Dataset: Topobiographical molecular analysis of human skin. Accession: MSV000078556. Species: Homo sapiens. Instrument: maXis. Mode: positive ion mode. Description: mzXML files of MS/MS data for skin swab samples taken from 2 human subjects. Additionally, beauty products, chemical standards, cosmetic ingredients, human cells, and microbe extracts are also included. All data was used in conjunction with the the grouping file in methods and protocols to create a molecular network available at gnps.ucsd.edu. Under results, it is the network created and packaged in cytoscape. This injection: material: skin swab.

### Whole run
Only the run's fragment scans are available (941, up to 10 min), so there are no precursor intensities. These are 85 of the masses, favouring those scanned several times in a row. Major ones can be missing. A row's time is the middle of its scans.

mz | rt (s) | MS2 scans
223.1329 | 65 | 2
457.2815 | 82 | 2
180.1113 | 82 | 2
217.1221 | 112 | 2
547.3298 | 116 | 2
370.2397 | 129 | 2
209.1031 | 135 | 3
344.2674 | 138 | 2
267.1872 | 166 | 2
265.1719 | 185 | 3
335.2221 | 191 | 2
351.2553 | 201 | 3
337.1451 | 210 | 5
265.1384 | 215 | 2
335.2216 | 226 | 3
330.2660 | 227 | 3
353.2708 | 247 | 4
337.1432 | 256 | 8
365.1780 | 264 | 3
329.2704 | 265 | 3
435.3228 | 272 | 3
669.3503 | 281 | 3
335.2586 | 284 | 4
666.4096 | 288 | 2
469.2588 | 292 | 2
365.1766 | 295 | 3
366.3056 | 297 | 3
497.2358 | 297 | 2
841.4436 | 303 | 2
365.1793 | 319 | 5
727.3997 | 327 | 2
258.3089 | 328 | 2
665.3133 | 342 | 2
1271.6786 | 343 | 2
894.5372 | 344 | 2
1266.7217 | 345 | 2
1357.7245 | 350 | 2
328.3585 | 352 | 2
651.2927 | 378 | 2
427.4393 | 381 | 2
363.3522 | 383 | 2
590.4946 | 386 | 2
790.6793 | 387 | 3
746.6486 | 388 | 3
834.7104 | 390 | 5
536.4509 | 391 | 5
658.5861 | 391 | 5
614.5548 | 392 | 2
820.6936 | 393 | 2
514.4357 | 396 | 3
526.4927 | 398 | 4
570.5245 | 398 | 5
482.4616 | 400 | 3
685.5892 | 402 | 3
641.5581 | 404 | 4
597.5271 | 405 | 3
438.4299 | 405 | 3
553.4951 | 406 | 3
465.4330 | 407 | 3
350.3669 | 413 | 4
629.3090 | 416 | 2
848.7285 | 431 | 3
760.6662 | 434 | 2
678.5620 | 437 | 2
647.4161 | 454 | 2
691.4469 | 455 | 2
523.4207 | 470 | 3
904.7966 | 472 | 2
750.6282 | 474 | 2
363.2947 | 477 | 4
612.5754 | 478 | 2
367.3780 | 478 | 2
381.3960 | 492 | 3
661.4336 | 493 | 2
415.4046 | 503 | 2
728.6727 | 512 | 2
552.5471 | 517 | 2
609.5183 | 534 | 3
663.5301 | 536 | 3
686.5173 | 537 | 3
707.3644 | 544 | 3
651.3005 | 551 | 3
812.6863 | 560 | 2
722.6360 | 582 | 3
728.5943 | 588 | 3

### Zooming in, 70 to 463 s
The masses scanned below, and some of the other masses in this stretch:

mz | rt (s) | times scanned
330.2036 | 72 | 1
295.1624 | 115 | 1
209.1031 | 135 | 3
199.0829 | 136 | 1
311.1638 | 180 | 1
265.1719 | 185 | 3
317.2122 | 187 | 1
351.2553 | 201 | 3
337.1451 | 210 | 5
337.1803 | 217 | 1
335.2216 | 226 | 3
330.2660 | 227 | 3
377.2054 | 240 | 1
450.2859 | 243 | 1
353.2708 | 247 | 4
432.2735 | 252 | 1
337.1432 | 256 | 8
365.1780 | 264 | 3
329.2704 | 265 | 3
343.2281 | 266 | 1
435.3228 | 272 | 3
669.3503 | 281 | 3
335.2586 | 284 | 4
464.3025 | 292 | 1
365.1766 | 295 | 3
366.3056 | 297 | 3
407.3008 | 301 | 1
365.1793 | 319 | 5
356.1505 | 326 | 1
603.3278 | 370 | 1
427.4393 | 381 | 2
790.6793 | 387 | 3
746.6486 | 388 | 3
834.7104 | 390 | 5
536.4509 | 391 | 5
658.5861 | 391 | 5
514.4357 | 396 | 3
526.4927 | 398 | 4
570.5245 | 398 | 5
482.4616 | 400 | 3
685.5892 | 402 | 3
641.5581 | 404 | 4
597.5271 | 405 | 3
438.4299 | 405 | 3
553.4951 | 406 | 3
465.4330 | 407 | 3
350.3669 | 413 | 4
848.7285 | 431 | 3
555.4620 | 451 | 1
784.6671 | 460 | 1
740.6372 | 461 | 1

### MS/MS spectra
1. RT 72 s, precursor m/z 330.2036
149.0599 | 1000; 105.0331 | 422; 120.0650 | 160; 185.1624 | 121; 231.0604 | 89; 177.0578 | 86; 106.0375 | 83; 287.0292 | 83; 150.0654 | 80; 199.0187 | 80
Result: Tentative composition C20H28NO3+. The call may need more than this one scan.
Chance of each structure for C20H27NO3 [M+H]+: 0.28 Piperamide-C9:1, O=C(CCCCCCC=Cc1ccc2c(c1)OCO2)N1CCCC1 | 0.72 none of these
Peaks: 105.0331: C7H5O+ | 120.0650: C4H10NO3+ | 149.0599: C9H9O2+

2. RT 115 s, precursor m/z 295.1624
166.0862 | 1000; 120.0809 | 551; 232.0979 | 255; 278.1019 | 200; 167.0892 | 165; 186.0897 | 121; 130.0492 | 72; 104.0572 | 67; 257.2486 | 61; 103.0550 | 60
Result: C15H23N2O4+; most likely C15H22N2O4 as [M+H]+. No structure assigned.
Peaks: 103.0550: C8H7+ | 120.0809: C8H10N+ | 130.0492: C5H8NO3+ | 166.0862: C9H12NO2+ | 186.0897: C12H12NO+ | 232.0979: C13H14NO3+

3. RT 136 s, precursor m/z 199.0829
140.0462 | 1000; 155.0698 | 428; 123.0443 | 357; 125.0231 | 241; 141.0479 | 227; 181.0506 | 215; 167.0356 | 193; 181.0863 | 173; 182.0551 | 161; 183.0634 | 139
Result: Tentative composition C7H11N4O3+.

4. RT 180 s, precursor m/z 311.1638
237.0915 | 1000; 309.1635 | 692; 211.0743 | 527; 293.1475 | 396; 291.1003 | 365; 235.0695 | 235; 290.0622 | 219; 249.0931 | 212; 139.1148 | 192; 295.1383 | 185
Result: Tentative composition C20H23O3+.

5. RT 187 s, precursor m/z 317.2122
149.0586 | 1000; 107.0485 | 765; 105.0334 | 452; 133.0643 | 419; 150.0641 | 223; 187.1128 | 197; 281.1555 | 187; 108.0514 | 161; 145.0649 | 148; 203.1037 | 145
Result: Tentative composition C20H29O3+.
Chance of each structure for C20H28O3 [M+H]+: 0.37 CC(C)c1cc(C=O)c(C2(C)CCCC(C)(C)C2C=O)cc1O | 0.63 none of these
Peaks: 105.0334: C7H5O+ | 107.0485: C7H7O+ | 133.0643: C9H9O+ | 145.0649: C10H9O+ | 149.0586: C9H9O2+ | 187.1128: C13H15O+ | 203.1037: C13H15O2+

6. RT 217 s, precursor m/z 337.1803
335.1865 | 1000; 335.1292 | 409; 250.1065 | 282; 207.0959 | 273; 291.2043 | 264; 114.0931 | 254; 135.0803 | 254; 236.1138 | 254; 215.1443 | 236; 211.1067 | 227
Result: Tentative composition C20H26NaO3+. This ion alone may not settle the call.

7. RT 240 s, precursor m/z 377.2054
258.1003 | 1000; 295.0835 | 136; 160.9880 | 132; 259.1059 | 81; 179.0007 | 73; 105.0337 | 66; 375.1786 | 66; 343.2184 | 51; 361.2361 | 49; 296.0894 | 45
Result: Tentative composition C20H29N2O5+. This ion alone may not settle the call.
Peaks: 105.0337: C7H5O+

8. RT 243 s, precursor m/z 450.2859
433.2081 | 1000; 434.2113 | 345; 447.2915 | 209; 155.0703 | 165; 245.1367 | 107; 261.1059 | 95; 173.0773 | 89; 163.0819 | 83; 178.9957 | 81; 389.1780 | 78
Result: Tentative composition C25H40NO6+. Much of the strong signal is not assigned to this ion.

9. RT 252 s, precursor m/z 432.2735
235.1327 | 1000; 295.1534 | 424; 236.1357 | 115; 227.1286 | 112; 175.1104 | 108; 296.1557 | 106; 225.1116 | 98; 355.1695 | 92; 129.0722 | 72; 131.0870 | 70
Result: Tentative composition C25H38NO5+.
Peaks: 175.1104: C12H15O+ | 225.1116: C12H17O4+ | 235.1327: C14H19O3+ | 295.1534: C16H23O5+

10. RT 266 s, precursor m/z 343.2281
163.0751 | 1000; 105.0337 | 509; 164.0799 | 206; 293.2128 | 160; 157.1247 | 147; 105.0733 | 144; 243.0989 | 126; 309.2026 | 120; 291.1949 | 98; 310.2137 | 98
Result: Tentative composition C22H31O3+.
Peaks: 105.0337: C7H5O+ | 163.0751: C10H11O2+ | 243.0989: C15H15O3+ | 291.1949: C18H27O3+ loss of C4H4 | 293.2128: C18H29O3+ loss of C4H2

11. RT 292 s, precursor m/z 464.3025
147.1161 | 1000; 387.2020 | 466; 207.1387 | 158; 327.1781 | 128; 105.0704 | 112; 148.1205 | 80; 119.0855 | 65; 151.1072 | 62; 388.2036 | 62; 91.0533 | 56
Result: Tentative composition C26H42NO6+. The call may need more than this one scan.
Peaks: 91.0533: C7H7+ | 105.0704: C8H9+ | 119.0855: C9H11+ | 147.1161: C11H15+ | 207.1387: C13H19O2+ | 327.1781: C17H27O6+

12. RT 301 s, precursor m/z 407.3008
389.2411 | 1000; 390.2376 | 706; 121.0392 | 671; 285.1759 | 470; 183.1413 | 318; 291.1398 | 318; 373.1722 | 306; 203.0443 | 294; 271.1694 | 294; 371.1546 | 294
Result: Tentative composition C21H43O7+. This ion alone may not settle the call.

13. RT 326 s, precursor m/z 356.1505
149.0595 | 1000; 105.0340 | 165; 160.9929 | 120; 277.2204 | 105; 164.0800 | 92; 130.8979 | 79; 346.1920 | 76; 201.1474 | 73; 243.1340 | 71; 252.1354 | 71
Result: Tentative composition C20H22NO5+.
Peaks: 105.0340: C7H5O+ | 149.0595: C9H9O2+ | 243.1340: C16H19O2+ | 252.1354: C17H18NO+

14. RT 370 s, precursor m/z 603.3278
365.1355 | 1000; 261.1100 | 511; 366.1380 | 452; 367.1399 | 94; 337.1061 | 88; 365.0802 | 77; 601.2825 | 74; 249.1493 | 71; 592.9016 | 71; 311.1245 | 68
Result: Tentative composition C30H49O12+. The selected precursor is its M+2 isotope peak.

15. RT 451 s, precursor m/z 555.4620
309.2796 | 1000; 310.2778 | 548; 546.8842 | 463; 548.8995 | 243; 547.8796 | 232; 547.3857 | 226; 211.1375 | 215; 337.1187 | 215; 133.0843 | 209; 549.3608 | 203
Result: Tentative composition C33H63O6+.

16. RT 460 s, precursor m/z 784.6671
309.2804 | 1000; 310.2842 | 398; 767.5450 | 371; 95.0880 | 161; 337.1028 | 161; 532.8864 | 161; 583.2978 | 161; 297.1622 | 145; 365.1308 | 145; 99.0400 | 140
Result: Tentative composition C52H86N3O2+. This ion alone may not settle the call.
Peaks: 297.1622: C23H21+ | 309.2804: C20H37O2+

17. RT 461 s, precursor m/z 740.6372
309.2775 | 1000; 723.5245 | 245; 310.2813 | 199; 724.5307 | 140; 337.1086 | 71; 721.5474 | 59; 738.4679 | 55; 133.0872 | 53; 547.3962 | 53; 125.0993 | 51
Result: Tentative composition C44H86NO7+.
Peaks: 309.2775: C20H37O2+

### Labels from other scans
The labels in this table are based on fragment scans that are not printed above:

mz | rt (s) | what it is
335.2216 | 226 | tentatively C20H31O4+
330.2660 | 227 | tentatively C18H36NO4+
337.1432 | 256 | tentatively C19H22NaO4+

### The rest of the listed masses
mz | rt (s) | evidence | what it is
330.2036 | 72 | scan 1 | tentatively C20H28NO3+
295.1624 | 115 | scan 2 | probably C15H22N2O4 [M+H]+
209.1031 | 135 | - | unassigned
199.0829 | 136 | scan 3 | tentatively C7H11N4O3+
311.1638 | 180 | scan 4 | tentatively C20H23O3+
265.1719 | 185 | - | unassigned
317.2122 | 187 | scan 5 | tentatively C20H29O3+
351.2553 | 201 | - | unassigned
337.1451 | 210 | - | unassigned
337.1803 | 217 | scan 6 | tentatively C20H26NaO3+
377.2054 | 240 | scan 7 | tentatively C20H29N2O5+
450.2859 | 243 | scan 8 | tentatively C25H40NO6+ (the spectrum may be mixed)
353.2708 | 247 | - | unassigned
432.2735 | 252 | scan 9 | tentatively C25H38NO5+
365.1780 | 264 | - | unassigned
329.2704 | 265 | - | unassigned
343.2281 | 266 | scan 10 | tentatively C22H31O3+
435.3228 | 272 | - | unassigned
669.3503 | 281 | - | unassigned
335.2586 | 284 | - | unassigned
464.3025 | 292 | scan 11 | tentatively C26H42NO6+
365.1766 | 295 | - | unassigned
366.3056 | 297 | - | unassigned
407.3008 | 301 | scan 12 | tentatively C21H43O7+
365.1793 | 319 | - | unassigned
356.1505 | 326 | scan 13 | tentatively C20H22NO5+
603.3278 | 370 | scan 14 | perhaps an isotope peak of C30H49O12+
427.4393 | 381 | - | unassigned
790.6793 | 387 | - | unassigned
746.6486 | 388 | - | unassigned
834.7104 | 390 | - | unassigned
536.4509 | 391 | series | probably a PEG-type polymer or detergent, one of a series with steps of C2H4O
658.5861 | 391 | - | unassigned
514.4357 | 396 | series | probably a PEG-type polymer or detergent, one of a series with steps of C2H4O
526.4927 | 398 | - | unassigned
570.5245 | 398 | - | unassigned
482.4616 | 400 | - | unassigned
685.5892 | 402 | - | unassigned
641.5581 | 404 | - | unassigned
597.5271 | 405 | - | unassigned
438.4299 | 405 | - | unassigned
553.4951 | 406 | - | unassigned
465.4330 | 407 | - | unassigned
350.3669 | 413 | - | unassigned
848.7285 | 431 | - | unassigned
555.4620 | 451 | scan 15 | tentatively C33H63O6+
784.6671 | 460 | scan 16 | tentatively C52H86N3O2+
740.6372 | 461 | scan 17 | tentatively C44H86NO7+